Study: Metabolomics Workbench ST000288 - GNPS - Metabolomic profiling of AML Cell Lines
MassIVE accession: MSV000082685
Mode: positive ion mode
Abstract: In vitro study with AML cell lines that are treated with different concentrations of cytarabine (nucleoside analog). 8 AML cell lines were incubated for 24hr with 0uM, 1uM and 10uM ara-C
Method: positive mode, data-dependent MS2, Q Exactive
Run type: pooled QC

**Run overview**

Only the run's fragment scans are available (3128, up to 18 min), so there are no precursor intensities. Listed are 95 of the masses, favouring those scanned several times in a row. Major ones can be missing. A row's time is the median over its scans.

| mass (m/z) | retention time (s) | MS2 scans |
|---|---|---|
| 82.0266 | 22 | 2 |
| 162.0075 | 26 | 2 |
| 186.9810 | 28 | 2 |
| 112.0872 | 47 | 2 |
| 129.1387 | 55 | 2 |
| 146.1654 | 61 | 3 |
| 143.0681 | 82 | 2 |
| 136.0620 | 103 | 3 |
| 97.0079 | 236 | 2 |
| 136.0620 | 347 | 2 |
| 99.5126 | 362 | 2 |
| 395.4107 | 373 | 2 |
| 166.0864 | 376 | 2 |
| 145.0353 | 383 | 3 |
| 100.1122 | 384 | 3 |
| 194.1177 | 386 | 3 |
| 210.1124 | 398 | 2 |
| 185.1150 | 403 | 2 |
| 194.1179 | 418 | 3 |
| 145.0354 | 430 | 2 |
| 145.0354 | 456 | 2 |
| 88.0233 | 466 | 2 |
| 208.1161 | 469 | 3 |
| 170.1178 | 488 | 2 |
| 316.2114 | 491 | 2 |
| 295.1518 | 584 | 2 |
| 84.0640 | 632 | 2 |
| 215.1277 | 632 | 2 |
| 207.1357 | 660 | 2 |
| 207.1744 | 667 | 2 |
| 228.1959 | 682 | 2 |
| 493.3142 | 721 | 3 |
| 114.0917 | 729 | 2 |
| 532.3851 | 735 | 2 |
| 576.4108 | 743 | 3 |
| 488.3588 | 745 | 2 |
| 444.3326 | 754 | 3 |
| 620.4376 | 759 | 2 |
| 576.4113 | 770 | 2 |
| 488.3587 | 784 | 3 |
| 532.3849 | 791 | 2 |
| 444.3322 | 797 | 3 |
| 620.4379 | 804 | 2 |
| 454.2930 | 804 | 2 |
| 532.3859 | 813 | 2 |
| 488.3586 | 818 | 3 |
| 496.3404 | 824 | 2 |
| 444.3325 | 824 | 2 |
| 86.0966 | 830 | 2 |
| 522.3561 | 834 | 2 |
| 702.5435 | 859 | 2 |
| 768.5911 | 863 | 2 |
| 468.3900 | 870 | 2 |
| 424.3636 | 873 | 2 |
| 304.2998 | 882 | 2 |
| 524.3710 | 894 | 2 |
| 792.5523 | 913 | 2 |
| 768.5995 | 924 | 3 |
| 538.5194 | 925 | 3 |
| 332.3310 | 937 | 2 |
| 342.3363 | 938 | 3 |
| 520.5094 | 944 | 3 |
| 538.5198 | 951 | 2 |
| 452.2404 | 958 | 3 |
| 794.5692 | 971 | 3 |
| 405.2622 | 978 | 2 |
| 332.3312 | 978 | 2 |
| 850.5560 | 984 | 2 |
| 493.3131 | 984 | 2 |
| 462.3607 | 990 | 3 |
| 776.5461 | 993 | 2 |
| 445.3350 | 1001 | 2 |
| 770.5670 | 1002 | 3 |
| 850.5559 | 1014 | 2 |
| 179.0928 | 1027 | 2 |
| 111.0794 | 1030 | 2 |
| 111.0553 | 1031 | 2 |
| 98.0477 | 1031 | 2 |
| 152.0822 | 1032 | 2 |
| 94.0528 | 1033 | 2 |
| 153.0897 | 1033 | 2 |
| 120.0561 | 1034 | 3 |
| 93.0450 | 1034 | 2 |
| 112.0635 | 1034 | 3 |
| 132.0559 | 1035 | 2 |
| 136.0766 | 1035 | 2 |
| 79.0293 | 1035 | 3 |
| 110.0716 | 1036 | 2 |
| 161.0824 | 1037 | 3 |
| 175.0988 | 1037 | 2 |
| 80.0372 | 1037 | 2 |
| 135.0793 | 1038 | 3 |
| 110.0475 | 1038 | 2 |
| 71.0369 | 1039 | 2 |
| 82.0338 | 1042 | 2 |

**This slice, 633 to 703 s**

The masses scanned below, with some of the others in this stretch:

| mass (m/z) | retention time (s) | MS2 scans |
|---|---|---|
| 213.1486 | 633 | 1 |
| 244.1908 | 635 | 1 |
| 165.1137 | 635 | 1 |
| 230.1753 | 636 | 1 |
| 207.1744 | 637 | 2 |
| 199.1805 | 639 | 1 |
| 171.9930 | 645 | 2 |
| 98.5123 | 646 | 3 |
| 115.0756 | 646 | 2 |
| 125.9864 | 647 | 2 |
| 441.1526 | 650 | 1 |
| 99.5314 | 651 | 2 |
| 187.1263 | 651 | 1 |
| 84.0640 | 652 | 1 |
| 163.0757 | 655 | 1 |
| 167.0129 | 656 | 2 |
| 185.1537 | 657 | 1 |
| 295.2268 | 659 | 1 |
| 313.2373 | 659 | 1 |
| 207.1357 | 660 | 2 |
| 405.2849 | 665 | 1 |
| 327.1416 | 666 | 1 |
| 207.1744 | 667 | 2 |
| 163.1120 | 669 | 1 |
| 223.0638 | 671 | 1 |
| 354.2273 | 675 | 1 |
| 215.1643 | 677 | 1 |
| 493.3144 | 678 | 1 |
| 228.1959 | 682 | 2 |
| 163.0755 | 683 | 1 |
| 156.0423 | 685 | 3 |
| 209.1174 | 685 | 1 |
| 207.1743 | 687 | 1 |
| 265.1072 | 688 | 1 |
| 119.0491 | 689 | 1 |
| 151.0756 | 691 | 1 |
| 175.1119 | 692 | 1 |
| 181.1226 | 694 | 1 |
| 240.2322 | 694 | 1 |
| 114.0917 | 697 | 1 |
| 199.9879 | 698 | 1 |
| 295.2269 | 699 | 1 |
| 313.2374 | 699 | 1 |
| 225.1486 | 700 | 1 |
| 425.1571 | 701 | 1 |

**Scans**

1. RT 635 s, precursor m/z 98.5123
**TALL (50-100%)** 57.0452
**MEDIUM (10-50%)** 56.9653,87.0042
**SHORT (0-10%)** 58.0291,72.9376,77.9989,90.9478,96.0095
No confident formula. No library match.

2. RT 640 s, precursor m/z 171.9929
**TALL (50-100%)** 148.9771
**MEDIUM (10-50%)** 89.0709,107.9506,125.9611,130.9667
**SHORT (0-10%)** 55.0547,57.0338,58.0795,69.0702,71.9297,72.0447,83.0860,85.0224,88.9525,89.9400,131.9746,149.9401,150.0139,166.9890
Likely inorganic or metal-containing ion.

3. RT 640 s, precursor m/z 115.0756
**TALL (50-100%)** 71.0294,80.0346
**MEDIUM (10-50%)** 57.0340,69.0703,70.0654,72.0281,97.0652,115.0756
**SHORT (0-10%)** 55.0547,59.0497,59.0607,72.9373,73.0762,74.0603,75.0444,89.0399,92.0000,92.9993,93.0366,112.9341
Neutral losses: H2O to 97.0652, CH2O2 to 69.0703. No confident formula. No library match.

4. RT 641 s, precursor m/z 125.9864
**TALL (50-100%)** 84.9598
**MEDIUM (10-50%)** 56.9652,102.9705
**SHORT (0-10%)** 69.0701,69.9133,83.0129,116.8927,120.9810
Reads as calcium adduct ion (CaC3H4NO2+).

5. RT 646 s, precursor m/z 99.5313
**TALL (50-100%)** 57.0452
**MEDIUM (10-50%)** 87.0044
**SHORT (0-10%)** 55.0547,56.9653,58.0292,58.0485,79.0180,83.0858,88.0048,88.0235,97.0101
No confident formula. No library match.

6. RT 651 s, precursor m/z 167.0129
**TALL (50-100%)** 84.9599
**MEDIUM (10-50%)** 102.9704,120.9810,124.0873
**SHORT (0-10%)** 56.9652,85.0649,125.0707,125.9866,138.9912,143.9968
Likely inorganic or metal-containing ion.

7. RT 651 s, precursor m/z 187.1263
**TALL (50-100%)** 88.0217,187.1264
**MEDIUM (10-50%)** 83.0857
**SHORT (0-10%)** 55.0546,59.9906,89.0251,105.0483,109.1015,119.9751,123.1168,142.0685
[M+H]+ of C9H18N2S, probably 3-cyclohexyl-1,1-dimethylthiourea, CN(C)C(=S)NC1CCCCC1.
Peak formulas, by exact mass:
  m/z 187.1264 C9H19N2S+ precursor
  m/z 142.0685 C7H12NS+ loss of C2H7N
  m/z 88.0217 C3H6NS+ loss of C6H13N
  m/z 83.0857 C6H11+ (piece *C1CCCCC1)
Ranked candidates for C9H18N2S [M+H]+:
  3-cyclohexyl-1,1-dimethylthiourea, CN(C)C(=S)NC1CCCCC1 0.75
  none of these 0.25

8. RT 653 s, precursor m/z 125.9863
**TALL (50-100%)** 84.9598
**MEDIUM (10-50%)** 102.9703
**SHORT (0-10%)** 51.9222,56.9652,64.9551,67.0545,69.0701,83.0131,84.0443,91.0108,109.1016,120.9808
Reads as calcium adduct ion (CaC3H4NO2+).

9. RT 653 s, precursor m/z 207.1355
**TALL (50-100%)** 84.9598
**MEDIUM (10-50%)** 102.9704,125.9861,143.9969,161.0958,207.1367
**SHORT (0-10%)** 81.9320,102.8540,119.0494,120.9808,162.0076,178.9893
The ion is C11H20NaO2+. Another ion of the same compound would help confirm this. Much of the strong signal is not assigned to this ion.

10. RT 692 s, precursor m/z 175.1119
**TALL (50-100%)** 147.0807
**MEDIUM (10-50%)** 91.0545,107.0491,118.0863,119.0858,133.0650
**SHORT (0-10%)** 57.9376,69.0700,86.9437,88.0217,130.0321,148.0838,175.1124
The ion is C12H15O+.
Peak formulas, by exact mass:
  m/z 175.1124 C12H15O+ precursor
  m/z 147.0807 C10H11O+ loss of C2H4
  m/z 133.0650 C9H9O+ loss of C3H6
  m/z 119.0858 C9H11+ loss of C3H4O
  m/z 107.0491 C7H7O+ loss of C5H8
  m/z 91.0545 C7H7+ loss of C5H8O

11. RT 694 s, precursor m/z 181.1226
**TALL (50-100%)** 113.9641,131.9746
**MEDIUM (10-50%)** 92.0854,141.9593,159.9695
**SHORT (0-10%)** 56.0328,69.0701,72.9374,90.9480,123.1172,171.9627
Ion formula probably C11H17O2+. This spectrum alone may not be enough to confirm it. Much of the strong signal is not assigned to this ion.

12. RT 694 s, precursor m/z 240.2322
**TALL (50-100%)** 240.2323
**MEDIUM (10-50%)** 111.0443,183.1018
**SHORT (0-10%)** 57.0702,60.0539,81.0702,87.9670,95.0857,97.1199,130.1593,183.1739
Ion formula probably C15H30NO+. This spectrum alone may not be enough to confirm it.

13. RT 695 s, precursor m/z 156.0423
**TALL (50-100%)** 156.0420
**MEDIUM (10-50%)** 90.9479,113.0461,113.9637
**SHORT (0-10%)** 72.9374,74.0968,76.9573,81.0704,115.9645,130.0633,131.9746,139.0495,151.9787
No confident formula. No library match.

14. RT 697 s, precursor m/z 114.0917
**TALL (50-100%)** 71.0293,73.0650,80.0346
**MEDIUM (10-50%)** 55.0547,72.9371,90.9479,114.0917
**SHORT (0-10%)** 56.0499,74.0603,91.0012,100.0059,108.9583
Ion formula probably C6H12NO+. This spectrum alone may not be enough to confirm it. Much of the strong signal is not assigned to this ion.

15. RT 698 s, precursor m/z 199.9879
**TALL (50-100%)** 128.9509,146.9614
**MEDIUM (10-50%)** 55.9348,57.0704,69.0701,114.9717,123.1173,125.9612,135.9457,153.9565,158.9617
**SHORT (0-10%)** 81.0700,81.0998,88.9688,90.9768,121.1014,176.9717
Likely inorganic or metal-containing ion.

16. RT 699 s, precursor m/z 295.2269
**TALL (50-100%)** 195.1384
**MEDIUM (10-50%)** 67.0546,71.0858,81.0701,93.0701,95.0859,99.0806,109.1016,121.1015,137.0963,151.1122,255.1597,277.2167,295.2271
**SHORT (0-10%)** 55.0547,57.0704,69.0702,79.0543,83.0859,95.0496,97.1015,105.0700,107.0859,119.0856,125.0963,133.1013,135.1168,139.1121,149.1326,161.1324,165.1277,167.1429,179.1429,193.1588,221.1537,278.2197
The ion is C18H31O3+.
Peak formulas, by exact mass:
  m/z 295.2271 C18H31O3+ precursor
  m/z 277.2167 C18H29O2+ loss of H2O
  m/z 221.1537 C14H21O2+ loss of C4H10O
  m/z 195.1384 C12H19O2+
  m/z 193.1588 C13H21O+
  m/z 179.1429 C12H19O+
  m/z 167.1429 C11H19O+
  m/z 165.1277 C11H17O+
  m/z 161.1324 C12H17+
  m/z 151.1122 C10H15O+
  m/z 149.1326 C11H17+
  m/z 139.1121 C9H15O+
  m/z 137.0963 C9H13O+
  m/z 135.1168 C10H15+
  m/z 133.1013 C10H13+
  m/z 125.0963 C8H13O+
  m/z 121.1015 C9H13+
  m/z 119.0856 C9H11+
  m/z 109.1016 C8H13+
  m/z 107.0859 C8H11+
  m/z 105.0700 C8H9+
  m/z 99.0806 C6H11O+
  m/z 97.1015 C7H13+
  m/z 95.0859 C7H11+
  m/z 95.0496 C6H7O+
  m/z 93.0701 C7H9+
  m/z 83.0859 C6H11+
  m/z 81.0701 C6H9+
  m/z 79.0543 C6H7+
  m/z 71.0858 C5H11+
  m/z 69.0702 C5H9+
  m/z 67.0546 C5H7+
  m/z 57.0704 C4H9+
  m/z 55.0547 C4H7+

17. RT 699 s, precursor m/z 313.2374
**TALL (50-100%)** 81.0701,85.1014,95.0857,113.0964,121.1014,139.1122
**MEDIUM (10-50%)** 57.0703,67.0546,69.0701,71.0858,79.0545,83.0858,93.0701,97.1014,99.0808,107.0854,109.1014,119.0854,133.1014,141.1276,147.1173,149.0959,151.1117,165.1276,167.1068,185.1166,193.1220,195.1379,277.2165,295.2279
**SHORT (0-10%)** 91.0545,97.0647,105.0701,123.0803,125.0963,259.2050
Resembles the [M+H-H2O]+ spectrum of FA 18:1;O2 (m/z 297.2424); the precursor differs by +O. Ion formula C18H33O4+. Probably an extra oxygen (hydroxylated or oxidized form); the site is not known. The formula is firmer than the structure.
Peak formulas, by exact mass:
  m/z 295.2279 C18H31O3+ loss of H2O
  m/z 277.2165 C18H29O2+ loss of 2 H2O
  m/z 259.2050 C18H27O+ loss of 3 H2O
  m/z 167.1068 C10H15O2+
  m/z 165.1276 C11H17O+
  m/z 151.1117 C10H15O+
  m/z 149.0959 C10H13O+
  m/z 147.1173 C11H15+
  m/z 139.1122 C9H15O+
  m/z 133.1014 C10H13+
  m/z 125.0963 C8H13O+
  m/z 123.0803 C8H11O+
  m/z 121.1014 C9H13+
  m/z 119.0854 C9H11+
  m/z 113.0964 C7H13O+
  m/z 109.1014 C8H13+
  m/z 107.0854 C8H11+
  m/z 105.0701 C8H9+
  m/z 99.0808 C6H11O+
  m/z 97.1014 C7H13+
  m/z 97.0647 C6H9O+
  m/z 95.0857 C7H11+
  m/z 93.0701 C7H9+
  m/z 91.0545 C7H7+
  m/z 85.1014 C6H13+
  m/z 83.0858 C6H11+
  m/z 81.0701 C6H9+
  m/z 79.0545 C6H7+
  m/z 71.0858 C5H11+
  m/z 69.0701 C5H9+
  m/z 67.0546 C5H7+
  m/z 57.0703 C4H9+

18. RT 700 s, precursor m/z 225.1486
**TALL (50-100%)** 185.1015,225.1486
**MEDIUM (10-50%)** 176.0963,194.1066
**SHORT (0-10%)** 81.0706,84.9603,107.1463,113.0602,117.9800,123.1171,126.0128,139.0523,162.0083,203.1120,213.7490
Ion formula probably C13H21O3+. This spectrum alone may not be enough to confirm it. Much of the strong signal is not assigned to this ion.

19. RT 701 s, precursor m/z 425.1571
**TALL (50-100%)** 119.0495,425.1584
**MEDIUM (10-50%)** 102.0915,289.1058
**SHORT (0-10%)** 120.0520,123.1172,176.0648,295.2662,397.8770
Ion formula probably C22H26NaO7+.
Peak formulas, by exact mass:
  m/z 425.1584 C22H26NaO7+ precursor
  m/z 289.1058 C14H18NaO5+
  m/z 123.1172 C9H15+
  m/z 119.0495 C8H7O+

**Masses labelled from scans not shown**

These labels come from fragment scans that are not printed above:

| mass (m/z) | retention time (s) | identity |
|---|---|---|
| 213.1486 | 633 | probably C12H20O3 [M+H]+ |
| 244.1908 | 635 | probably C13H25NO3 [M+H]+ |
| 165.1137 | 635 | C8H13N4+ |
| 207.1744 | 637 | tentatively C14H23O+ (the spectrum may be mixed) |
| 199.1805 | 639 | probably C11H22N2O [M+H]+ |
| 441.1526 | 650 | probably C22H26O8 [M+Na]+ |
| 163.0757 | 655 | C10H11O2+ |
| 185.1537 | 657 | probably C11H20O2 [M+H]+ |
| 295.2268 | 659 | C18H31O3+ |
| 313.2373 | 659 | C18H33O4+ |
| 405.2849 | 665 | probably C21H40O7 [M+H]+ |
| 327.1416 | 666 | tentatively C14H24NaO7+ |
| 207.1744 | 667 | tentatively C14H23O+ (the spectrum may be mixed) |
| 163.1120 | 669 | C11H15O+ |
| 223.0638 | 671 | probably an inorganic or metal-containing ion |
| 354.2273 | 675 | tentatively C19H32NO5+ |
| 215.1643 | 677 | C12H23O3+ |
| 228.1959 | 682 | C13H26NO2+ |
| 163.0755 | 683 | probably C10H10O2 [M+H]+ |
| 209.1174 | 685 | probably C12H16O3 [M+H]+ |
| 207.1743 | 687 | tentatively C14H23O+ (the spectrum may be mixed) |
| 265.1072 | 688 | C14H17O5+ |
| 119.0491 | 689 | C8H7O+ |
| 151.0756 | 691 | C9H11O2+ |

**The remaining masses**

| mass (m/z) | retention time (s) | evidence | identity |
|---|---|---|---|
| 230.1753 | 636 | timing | probably [M+NH4]+ of the molecule that gives 213.1486 (C12H20O3) |
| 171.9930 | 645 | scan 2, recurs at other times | probably an inorganic or metal-containing ion (perhaps background, or a peak's tail) |
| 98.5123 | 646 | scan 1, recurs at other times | no label (perhaps background, or a peak's tail) |
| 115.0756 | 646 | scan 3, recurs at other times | no label (perhaps background, or a peak's tail) |
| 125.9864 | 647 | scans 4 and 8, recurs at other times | probably a calcium adduct ion (perhaps background, or a peak's tail) |
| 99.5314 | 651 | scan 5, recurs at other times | no label (perhaps background, or a peak's tail) |
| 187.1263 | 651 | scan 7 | likely 3-cyclohexyl-1,1-dimethylthiourea, C9H18N2S [M+H]+ |
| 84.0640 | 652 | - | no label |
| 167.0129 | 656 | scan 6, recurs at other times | probably an inorganic or metal-containing ion (perhaps background, or a peak's tail) |
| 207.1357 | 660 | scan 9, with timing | probably [M+Na]+ of the molecule that gives 185.1537 (C11H20O2) |
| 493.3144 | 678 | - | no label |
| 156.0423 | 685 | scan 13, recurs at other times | no label (perhaps background, or a peak's tail) |
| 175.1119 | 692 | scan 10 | C12H15O+ |
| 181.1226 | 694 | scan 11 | tentatively C11H17O2+ (the spectrum may be mixed) |
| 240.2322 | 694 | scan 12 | tentatively C15H30NO+ |
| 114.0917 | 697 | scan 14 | tentatively C6H12NO+ (the spectrum may be mixed) |
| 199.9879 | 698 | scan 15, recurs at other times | probably an inorganic or metal-containing ion (perhaps background, or a peak's tail) |
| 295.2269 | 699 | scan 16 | C18H31O3+ |
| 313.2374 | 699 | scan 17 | C18H33O4+ |
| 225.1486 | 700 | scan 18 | tentatively C13H21O3+ (the spectrum may be mixed) |
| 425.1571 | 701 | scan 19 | tentatively C22H26NaO7+ |

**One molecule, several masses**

- At 633 s, 2 masses probably come from one molecule, C12H20O3: 213.1486 [M+H]+ and 230.1753 [M+NH4]+.
- At 657 s, 2 masses probably come from one molecule, C11H20O2: 185.1537 [M+H]+ and 207.1357 [M+Na]+.